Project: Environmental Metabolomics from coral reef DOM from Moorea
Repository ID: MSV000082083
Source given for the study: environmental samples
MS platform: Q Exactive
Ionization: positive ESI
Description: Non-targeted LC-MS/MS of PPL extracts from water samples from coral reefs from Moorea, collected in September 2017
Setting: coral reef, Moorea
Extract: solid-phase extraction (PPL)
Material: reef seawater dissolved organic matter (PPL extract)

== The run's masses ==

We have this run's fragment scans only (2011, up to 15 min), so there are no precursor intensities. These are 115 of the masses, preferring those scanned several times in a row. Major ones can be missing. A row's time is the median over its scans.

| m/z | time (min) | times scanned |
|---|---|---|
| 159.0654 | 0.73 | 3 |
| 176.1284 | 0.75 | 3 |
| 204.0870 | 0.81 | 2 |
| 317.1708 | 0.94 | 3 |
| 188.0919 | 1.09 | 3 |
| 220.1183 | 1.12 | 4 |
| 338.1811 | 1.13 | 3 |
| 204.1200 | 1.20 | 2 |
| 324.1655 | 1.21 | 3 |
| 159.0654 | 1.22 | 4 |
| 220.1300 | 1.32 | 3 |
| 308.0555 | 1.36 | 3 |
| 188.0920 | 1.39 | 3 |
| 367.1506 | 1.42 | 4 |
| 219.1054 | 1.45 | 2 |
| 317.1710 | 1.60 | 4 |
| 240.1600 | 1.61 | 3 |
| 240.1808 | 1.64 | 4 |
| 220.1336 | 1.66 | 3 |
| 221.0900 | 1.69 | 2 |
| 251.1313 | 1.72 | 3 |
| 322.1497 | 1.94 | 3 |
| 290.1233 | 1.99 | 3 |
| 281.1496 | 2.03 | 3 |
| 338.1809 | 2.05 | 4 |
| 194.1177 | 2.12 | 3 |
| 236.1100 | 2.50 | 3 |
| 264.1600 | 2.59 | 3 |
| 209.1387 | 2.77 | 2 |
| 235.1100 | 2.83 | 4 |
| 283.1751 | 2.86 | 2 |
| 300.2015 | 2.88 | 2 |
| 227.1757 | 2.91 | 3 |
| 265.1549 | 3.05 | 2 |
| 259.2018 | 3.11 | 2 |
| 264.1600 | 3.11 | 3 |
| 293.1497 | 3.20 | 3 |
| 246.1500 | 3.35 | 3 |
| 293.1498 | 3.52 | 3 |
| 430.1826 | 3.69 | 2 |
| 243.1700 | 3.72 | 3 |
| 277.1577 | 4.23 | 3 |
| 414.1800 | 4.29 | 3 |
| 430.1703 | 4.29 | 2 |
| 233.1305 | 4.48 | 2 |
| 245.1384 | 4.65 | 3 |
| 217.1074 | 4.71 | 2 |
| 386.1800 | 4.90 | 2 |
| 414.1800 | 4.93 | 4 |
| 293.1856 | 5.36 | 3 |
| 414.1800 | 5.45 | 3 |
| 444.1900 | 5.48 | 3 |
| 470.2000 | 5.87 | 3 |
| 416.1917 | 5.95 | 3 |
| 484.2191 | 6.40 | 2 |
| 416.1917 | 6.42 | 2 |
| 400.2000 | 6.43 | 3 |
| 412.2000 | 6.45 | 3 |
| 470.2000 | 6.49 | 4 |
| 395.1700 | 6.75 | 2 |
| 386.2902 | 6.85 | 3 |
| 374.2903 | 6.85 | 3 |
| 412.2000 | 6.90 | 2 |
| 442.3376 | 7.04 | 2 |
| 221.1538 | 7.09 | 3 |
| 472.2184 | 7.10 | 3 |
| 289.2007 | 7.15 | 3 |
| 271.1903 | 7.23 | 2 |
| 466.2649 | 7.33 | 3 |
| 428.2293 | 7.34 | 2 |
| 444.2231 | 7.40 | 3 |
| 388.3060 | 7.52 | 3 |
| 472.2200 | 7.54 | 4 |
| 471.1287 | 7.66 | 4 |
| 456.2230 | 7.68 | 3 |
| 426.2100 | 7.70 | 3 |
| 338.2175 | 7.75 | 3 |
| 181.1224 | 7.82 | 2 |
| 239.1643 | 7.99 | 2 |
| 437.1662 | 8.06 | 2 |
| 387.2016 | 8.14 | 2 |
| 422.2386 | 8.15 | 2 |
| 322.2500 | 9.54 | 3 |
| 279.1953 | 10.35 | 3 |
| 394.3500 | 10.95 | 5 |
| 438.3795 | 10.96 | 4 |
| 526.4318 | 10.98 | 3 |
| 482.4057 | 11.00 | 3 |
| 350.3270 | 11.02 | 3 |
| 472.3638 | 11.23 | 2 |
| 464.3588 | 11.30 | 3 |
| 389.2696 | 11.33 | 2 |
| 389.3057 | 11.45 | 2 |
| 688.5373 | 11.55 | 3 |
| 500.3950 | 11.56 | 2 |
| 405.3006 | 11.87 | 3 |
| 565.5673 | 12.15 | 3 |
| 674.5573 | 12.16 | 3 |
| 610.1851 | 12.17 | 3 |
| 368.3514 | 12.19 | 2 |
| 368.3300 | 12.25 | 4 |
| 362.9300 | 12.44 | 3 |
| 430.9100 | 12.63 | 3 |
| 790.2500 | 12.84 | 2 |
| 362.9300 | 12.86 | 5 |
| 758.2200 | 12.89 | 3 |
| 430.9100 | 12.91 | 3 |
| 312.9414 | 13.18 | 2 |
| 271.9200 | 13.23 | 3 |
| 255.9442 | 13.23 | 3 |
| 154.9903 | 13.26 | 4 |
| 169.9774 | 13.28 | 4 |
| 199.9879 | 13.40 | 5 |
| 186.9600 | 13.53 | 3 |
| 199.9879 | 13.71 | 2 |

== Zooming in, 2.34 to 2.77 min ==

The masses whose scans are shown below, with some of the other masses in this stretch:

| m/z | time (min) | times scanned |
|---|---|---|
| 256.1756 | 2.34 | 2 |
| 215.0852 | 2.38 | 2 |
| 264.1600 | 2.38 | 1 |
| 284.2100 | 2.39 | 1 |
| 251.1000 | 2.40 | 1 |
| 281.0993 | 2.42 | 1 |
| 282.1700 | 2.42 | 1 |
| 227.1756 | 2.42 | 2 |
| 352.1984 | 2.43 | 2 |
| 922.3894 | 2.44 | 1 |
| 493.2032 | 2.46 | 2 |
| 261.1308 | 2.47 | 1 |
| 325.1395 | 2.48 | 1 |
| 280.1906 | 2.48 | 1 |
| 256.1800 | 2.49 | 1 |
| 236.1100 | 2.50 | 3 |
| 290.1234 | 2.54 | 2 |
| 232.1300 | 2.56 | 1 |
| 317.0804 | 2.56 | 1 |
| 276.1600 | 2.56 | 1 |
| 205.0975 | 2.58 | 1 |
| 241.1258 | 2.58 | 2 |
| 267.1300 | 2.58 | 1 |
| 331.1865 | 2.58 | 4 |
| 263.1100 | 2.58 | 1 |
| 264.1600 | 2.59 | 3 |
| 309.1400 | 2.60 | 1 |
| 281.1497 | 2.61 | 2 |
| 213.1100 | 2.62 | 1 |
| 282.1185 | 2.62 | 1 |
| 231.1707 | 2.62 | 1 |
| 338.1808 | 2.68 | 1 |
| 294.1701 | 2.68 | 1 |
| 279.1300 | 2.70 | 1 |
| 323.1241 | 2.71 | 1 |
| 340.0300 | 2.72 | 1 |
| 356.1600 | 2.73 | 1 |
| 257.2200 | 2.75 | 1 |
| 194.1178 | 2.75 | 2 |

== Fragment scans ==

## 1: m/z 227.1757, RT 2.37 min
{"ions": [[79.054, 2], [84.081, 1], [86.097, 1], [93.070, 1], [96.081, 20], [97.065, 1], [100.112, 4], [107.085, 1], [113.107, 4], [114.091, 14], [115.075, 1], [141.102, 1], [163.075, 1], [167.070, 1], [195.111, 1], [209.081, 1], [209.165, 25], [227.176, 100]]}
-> Composition C12H23N2O2+; not identified further.
Assigned peaks:
- 227.176: C12H23N2O2+ precursor
- 209.165: C12H21N2O+ loss of H2O
- 114.091: C6H12NO+ loss of C6H11NO
- 113.107: C6H13N2+ loss of C6H10O2
- 100.112: C6H14N+ loss of C6H9NO2
- 97.065: C6H9O+ loss of C6H14N2O
- 96.081: C6H10N+ loss of C6H13NO2
- 79.054: C6H7+ loss of C6H16N2O2

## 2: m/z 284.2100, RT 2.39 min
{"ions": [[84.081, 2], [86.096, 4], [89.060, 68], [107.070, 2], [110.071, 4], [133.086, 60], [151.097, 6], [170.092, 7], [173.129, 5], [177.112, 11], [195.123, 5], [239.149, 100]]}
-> Fragments with one fitting formula: 173.129 C8H17N2O2+, 170.092 C7H12N3O2+. Formula: undetermined. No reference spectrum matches.

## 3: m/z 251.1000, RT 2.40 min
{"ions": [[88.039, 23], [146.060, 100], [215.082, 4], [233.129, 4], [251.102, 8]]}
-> C12H15N2O4+; most likely C12H14N2O4 as [M+H]+. No structure assigned.
Ranked candidates for C12H14N2O4 [M+H]+:
- 2-acetamido-4-(2-aminophenyl)-4-oxobutanoic acid, CC(=O)NC(CC(=O)c1ccccc1N)C(=O)O 0.13
- none of these 0.87
Assigned peaks:
- 251.102: C12H15N2O4+ precursor
- 215.082: C12H11N2O2+ loss of 2 H2O
- 146.060: C9H8NO+ loss of C3H7NO3
- 88.039: C3H6NO2+ loss of C9H9NO2

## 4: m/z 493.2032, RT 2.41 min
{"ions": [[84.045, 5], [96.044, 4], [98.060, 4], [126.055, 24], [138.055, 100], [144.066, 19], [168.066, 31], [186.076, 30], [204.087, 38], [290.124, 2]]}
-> Composition C20H33N2O12+; not identified further.
Assigned peaks:
- 204.087: C8H14NO5+
- 186.076: C8H12NO4+
- 168.066: C8H10NO3+
- 144.066: C6H10NO3+
- 138.055: C7H8NO2+
- 126.055: C6H8NO2+
- 96.044: C5H6NO+
- 84.045: C4H6NO+

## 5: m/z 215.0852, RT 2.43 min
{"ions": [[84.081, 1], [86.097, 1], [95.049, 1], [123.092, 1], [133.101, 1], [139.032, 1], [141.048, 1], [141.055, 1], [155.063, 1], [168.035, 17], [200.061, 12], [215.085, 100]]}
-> Formula candidates: C9H15N2O2S+ 0.77. Top candidate: [M+H]+ of C9H14N2O2S. Assuming C9H15N2O2S+: assigned ions: 141.048 C6H9N2S+, 139.032 C6H7N2S+, 123.092 C7H11N2+, 95.049 C6H7O+, 84.081 C5H10N+. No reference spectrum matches.

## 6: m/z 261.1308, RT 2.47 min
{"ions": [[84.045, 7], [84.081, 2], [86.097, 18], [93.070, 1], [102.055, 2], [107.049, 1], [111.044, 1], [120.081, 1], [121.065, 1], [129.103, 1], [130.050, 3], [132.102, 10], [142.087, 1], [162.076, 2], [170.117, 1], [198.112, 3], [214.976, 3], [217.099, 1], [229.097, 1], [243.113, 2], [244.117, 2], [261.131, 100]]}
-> Fragments with one fitting formula: 132.102 C6H14NO2+, 129.103 C6H13N2O+, 102.055 C4H8NO2+, 86.097 C5H12N+, 84.081 C5H10N+, 84.045 C4H6NO+. Commonly read as 86.097 (leucine or isoleucine immonium), 84.045 (glutamate or glutamine fragment), though other structures fit. Formula candidates: C8H17N6O4+ 0.21. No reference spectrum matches.

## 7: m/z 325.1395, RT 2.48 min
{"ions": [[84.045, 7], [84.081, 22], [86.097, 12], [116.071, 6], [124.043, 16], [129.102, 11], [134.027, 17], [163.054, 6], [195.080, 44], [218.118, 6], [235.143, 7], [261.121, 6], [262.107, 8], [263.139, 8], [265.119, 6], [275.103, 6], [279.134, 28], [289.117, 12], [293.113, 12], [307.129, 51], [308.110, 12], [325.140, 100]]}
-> C15H21N2O6+; most likely C15H20N2O6 as [M+H]+. No structure assigned.
Assigned peaks:
- 325.140: C15H21N2O6+ precursor
- 307.129: C15H19N2O5+ loss of H2O
- 293.113: C14H17N2O5+ loss of CH4O
- 279.134: C14H19N2O4+ loss of CH2O2
- 275.103: C14H15N2O4+
- 265.119: C13H17N2O4+ loss of C2H4O2
- 263.139: C14H19N2O3+ loss of CH2O3
- 218.118: C13H16NO2+ loss of C2H5NO4
- 195.080: C14H11O+
- 163.054: C13H7+
- 129.102: C6H13N2O+ loss of C9H8O5
- 116.071: C5H10NO2+
- 86.097: C5H12N+
- 84.081: C5H10N+
- 84.045: C4H6NO+

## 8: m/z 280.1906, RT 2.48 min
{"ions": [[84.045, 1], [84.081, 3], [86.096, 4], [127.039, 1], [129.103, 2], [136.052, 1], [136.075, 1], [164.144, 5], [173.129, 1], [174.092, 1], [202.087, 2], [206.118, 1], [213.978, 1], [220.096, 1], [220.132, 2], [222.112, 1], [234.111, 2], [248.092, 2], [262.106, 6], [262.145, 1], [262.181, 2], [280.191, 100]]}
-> Composition C16H26NO3+; not identified further.
Assigned peaks:
- 280.191: C16H26NO3+ precursor
- 262.181: C16H24NO2+ loss of H2O
- 222.112: C12H16NO3+ loss of C4H10
- 220.132: C13H18NO2+ loss of C3H8O
- 206.118: C12H16NO2+ loss of C4H10O
- 164.144: C11H18N+ loss of C5H8O3
- 136.075: C8H10NO+ loss of C8H16O2
- 136.052: C8H8O2+•
- 127.039: C6H7O3+ loss of C10H19N
- 86.096: C5H12N+ loss of C11H14O3
- 84.081: C5H10N+ loss of C11H16O3
- 84.045: C4H6NO+ loss of C12H20O2

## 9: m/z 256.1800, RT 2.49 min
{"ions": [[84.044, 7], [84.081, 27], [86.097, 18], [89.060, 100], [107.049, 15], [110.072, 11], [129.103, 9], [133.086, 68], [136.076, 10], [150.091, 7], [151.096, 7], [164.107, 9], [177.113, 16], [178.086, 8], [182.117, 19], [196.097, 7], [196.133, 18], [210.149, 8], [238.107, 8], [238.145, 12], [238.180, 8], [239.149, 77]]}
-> Fragments with one fitting formula: 110.072 C5H8N3+, 86.097 C5H12N+, 84.081 C5H10N+. Commonly read as 86.097 (leucine or isoleucine immonium), 84.081 (lysine or pipecolate immonium), though other structures fit. Formula: undetermined. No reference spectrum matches.

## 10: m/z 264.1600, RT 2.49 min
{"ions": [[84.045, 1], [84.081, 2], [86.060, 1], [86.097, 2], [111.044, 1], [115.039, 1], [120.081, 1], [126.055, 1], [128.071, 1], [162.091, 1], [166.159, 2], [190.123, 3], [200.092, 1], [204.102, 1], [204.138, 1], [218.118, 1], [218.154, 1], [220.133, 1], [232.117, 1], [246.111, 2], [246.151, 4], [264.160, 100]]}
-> Ion formula probably C15H22NO3+.
Assigned peaks:
- 264.160: C15H22NO3+ precursor
- 220.133: C13H18NO2+ loss of C2H4O
- 218.154: C14H20NO+ loss of CH2O2
- 218.118: C13H16NO2+ loss of C2H6O
- 204.138: C13H18NO+ loss of C2H4O2
- 204.102: C12H14NO2+ loss of C3H8O
- 190.123: C12H16NO+ loss of C3H6O2
- 166.159: C11H20N+ loss of C4H2O3
- 162.091: C10H12NO+ loss of C5H10O2
- 128.071: C6H10NO2+ loss of C9H12O
- 126.055: C6H8NO2+ loss of C9H14O
- 120.081: C8H10N+ loss of C7H12O3
- 115.039: C5H7O3+ loss of C10H15N
- 111.044: C6H7O2+ loss of C9H15NO
- 86.097: C5H12N+ loss of C10H10O3
- 86.060: C4H8NO+ loss of C11H14O2
- 84.081: C5H10N+ loss of C10H12O3
- 84.045: C4H6NO+ loss of C11H16O2

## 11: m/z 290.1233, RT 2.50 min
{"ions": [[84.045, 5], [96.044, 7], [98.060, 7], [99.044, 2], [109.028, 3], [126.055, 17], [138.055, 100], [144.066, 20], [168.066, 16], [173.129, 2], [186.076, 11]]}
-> Composition C12H20NO7+; not identified further.
Ranked candidates for C12H19NO7 [M+H]+:
- C=C(C)C(=O)OC1OC(CO)C(O)C(O)C1NC(C)=O 0.13
- CC(=O)N(C(=O)C1CC1)C1C(O)OC(CO)C(O)C1O (in silico) 0.04
- C=C(C)C(=O)OCC1OC(O)C(NC(C)=O)C(O)C1O 0.03
- none of these 0.80
Assigned peaks:
- 186.076: C8H12NO4+ loss of C4H8O3
- 168.066: C8H10NO3+ loss of C4H10O4
- 144.066: C6H10NO3+ loss of C6H10O4
- 138.055: C7H8NO2+ loss of C5H12O5
- 126.055: C6H8NO2+ loss of C6H12O5
- 98.060: C5H8NO+ loss of C7H12O6
- 96.044: C5H6NO+ loss of C7H14O6
- 84.045: C4H6NO+

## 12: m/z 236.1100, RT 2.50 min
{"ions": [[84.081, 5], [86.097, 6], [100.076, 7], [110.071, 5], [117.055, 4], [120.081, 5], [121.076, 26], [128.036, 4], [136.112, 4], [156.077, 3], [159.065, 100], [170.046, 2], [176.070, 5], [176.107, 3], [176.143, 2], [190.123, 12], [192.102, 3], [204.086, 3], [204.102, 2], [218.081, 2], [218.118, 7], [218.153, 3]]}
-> Fragments with one fitting formula: 110.071 C5H8N3+, 100.076 C5H10NO+, 86.097 C5H12N+, 84.081 C5H10N+. Formula: undetermined. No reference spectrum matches.

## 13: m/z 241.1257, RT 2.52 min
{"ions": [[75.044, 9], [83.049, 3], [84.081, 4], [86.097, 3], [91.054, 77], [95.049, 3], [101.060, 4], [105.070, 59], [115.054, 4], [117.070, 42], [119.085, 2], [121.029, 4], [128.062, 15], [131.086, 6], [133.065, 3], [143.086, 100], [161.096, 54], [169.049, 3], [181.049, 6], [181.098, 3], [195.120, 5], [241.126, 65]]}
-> Formula candidates: C13H21O2S+ 0.87. Assuming C13H21O2S+: fragment formulas: 195.120 C12H19S+, 161.096 C11H13O+, 143.086 C11H11+, 131.086 C10H11+, 117.070 C9H9+, 115.054 C9H7+, 105.070 C8H9+, 91.054 C7H7+, 75.044 C3H7O2+. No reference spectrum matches.

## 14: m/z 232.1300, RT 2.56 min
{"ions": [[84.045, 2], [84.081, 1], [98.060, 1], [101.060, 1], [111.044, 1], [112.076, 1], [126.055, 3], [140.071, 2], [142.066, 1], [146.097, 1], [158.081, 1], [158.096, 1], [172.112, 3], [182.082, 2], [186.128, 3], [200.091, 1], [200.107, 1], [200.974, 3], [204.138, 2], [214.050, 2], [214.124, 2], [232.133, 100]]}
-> Fragments with one fitting formula: 158.096 C11H12N+, 158.081 C7H12NO3+, 140.071 C7H10NO2+, 126.055 C6H8NO2+, 112.076 C6H10NO+, 111.044 C6H7O2+, 101.060 C5H9O2+, 98.060 C5H8NO+, 84.081 C5H10N+, 84.045 C4H6NO+. Commonly read as 84.081 (lysine or pipecolate immonium), 84.045 (glutamate or glutamine fragment), though other structures fit. Formula: undetermined. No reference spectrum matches.

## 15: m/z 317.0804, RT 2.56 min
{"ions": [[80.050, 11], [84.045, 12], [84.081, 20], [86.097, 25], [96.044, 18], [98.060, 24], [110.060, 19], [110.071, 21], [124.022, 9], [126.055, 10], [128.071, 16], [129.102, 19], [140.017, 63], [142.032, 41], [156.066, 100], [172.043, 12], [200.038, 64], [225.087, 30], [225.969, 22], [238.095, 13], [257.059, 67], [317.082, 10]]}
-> Composition C12H17N2O6S+; not identified further.
Assigned peaks:
- 317.082: C12H17N2O6S+ precursor
- 257.059: C10H13N2O4S+ loss of C2H4O2
- 238.095: C11H14N2O4+•
- 225.087: C10H13N2O4+ loss of C2H4O2S
- 200.038: C8H10NO3S+ loss of C4H7NO3
- 172.043: C7H10NO2S+ loss of C5H7NO4
- 156.066: C7H10NO3+ loss of C5H7NO3S
- 142.032: C6H8NOS+ loss of C6H9NO5
- 140.017: C6H6NOS+ loss of C6H11NO5
- 129.102: C6H13N2O+ loss of C6H4O5S
- 128.071: C6H10NO2+ loss of C6H7NO4S
- 126.055: C6H8NO2+ loss of C6H9NO4S
- 124.022: C6H6NS+ loss of C6H11NO6
- 110.060: C6H8NO+
- 98.060: C5H8NO+
- 96.044: C5H6NO+
- 86.097: C5H12N+
- 84.081: C5H10N+
- 84.045: C4H6NO+
- 80.050: C5H6N+

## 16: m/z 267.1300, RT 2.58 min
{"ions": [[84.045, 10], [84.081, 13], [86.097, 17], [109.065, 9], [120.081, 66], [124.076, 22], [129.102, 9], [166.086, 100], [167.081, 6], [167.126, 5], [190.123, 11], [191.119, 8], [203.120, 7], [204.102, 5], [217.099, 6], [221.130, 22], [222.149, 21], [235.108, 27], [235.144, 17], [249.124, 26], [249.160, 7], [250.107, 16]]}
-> Fragments with one fitting formula: 129.102 C6H13N2O+, 124.076 C7H10NO+, 109.065 C7H9O+, 86.097 C5H12N+, 84.081 C5H10N+, 84.045 C4H6NO+. Commonly read as 86.097 (leucine or isoleucine immonium), though other structures fit. Formula: undetermined. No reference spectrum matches.

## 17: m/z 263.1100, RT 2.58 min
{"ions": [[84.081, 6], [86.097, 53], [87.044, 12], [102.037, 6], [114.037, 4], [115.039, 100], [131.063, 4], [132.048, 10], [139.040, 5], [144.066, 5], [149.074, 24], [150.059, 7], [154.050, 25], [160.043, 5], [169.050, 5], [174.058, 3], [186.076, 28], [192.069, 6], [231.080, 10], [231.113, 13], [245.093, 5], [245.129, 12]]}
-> Fragments with one fitting formula: 154.050 C7H8NO3+, 144.066 C6H10NO3+, 87.044 C4H7O2+, 86.097 C5H12N+, 84.081 C5H10N+. Commonly read as 86.097 (leucine or isoleucine immonium), though other structures fit. Formula: undetermined. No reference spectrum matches.

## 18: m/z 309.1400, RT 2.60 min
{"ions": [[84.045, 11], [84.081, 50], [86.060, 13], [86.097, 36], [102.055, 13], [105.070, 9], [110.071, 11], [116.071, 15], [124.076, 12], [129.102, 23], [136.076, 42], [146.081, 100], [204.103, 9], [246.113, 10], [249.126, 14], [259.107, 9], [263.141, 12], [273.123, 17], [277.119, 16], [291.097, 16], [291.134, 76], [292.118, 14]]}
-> Fragments with one fitting formula: 146.081 C6H12NO3+, 136.076 C8H10NO+, 129.102 C6H13N2O+, 124.076 C7H10NO+, 116.071 C5H10NO2+, 110.071 C5H8N3+, 105.070 C8H9+, 102.055 C4H8NO2+, 86.097 C5H12N+, 86.060 C4H8NO+, 84.081 C5H10N+, 84.045 C4H6NO+. Commonly read as 136.076 (tyrosine immonium), 86.097 (leucine or isoleucine immonium), 84.081 (lysine or pipecolate immonium), though other structures fit. Formula: undetermined. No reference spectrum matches.

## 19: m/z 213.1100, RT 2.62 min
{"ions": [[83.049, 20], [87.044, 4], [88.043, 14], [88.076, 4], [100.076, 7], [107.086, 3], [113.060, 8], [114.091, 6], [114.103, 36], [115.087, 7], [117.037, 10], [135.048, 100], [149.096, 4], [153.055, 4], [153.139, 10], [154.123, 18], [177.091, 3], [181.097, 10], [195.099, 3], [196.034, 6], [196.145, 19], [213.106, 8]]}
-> Fragments with one fitting formula: 114.103 C5H12N3+. Formula: undetermined. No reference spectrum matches.

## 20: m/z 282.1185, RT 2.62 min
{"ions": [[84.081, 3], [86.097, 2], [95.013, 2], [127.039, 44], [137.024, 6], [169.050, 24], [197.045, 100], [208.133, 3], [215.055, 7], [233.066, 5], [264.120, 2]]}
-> C10H20NO8+; most likely C10H16O8 as [M+NH4]+. No structure assigned.
Assigned peaks:
- 233.066: C9H13O7+
- 215.055: C9H11O6+
- 197.045: C9H9O5+
- 169.050: C8H9O4+
- 137.024: C7H5O3+
- 127.039: C6H7O3+

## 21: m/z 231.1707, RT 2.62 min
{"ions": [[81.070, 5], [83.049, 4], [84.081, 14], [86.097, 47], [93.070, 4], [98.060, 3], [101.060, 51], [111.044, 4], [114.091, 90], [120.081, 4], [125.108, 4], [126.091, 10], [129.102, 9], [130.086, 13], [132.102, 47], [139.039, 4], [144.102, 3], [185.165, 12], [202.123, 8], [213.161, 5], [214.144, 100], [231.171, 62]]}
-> C11H23N2O3+; most likely C11H22N2O3 as [M+H]+. No structure assigned.
Assigned peaks:
- 231.171: C11H23N2O3+ precursor
- 214.144: C11H20NO3+ loss of NH3
- 213.161: C11H21N2O2+ loss of H2O
- 185.165: C10H21N2O+ loss of CH2O2
- 132.102: C6H14NO2+ loss of C5H9NO
- 130.086: C6H12NO2+ loss of C5H11NO
- 129.102: C6H13N2O+ loss of C5H10O2
- 126.091: C7H12NO+ loss of C4H11NO2
- 125.108: C7H13N2+ loss of C4H10O3
- 120.081: C8H10N+
- 114.091: C6H12NO+ loss of C5H11NO2
- 111.044: C6H7O2+
- 101.060: C5H9O2+ loss of C6H14N2O
- 86.097: C5H12N+ loss of C6H11NO3
- 84.081: C5H10N+ loss of C6H13NO3
- 81.070: C6H9+ loss of C5H14N2O3

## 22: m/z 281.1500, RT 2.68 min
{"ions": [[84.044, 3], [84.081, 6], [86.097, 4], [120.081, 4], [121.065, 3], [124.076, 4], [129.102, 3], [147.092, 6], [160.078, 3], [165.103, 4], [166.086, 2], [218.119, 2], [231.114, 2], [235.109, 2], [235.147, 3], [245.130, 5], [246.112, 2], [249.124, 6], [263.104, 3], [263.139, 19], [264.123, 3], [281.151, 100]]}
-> C14H21N2O4+; most likely C14H20N2O4 as [M+H]+. No structure assigned.
Assigned peaks:
- 281.151: C14H21N2O4+ precursor
- 264.123: C14H18NO4+ loss of NH3
- 263.139: C14H19N2O3+ loss of H2O
- 249.124: C13H17N2O3+ loss of CH4O
- 246.112: C14H16NO3+ loss of H2O + NH3
- 235.109: C12H15N2O3+ loss of C2H6O
- 231.114: C13H15N2O2+
- 218.119: C13H16NO2+ loss of CH5NO2
- 166.086: C9H12NO2+ loss of C5H9NO2
- 165.103: C9H13N2O+ loss of C5H8O3
- 147.092: C9H11N2+ loss of C5H10O4
- 129.102: C6H13N2O+ loss of C8H8O3
- 124.076: C7H10NO+ loss of C7H11NO3
- 121.065: C8H9O+ loss of C6H12N2O3
- 120.081: C8H10N+ loss of C6H11NO4
- 86.097: C5H12N+ loss of C9H9NO4
- 84.081: C5H10N+ loss of C9H11NO4
- 84.044: C4H6NO+ loss of C10H15NO3

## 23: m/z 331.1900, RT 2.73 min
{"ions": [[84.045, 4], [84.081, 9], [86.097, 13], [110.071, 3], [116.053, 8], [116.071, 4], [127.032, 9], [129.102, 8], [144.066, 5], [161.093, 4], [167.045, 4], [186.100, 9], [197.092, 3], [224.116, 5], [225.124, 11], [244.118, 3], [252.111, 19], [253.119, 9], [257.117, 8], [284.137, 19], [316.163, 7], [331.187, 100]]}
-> Fragments with one fitting formula: 129.102 C6H13N2O+, 116.071 C5H10NO2+, 110.071 C5H8N3+, 86.097 C5H12N+, 84.081 C5H10N+, 84.045 C4H6NO+. Commonly read as 110.071 (histidine immonium), 86.097 (leucine or isoleucine immonium), 84.081 (lysine or pipecolate immonium), though other structures fit. Formula: undetermined. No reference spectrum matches.

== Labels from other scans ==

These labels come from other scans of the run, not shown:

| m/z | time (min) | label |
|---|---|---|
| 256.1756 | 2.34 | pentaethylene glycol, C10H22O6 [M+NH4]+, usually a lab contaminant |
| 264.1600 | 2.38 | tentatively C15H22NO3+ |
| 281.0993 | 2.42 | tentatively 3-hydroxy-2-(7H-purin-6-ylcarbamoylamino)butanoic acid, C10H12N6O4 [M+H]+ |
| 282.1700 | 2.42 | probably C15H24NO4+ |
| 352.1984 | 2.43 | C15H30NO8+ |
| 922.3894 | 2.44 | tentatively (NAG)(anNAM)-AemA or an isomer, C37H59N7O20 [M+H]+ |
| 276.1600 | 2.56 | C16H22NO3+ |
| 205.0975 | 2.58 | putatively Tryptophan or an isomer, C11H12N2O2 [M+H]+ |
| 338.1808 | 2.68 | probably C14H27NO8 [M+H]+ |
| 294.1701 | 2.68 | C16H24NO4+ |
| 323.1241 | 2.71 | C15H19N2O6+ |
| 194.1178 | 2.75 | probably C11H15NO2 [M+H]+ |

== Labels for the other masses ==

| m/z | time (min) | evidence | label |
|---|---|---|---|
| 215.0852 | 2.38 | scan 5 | unassigned |
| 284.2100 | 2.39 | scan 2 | unassigned |
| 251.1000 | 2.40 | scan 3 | probably C12H14N2O4 [M+H]+ |
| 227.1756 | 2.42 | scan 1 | C12H23N2O2+ |
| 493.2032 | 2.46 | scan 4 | C20H33N2O12+ |
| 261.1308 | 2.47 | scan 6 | unassigned |
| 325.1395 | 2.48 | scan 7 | probably C15H20N2O6 [M+H]+ |
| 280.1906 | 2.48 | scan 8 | C16H26NO3+ |
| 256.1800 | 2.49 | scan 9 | unassigned |
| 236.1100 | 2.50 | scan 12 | unassigned |
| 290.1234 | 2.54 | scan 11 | C12H20NO7+ |
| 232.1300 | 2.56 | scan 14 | unassigned |
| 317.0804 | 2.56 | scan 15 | C12H17N2O6S+ |
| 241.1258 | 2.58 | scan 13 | unassigned |
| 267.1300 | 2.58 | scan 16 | unassigned |
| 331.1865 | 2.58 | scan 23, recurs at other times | unassigned (perhaps background, or a peak's tail) |
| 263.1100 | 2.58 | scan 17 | unassigned |
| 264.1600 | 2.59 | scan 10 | tentatively C15H22NO3+ |
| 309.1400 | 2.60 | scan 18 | unassigned |
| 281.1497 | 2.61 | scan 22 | probably C14H20N2O4 [M+H]+ |
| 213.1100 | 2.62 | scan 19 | unassigned |
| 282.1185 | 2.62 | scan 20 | probably C10H16O8 [M+NH4]+ |
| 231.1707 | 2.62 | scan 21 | probably C11H22N2O3 [M+H]+ |
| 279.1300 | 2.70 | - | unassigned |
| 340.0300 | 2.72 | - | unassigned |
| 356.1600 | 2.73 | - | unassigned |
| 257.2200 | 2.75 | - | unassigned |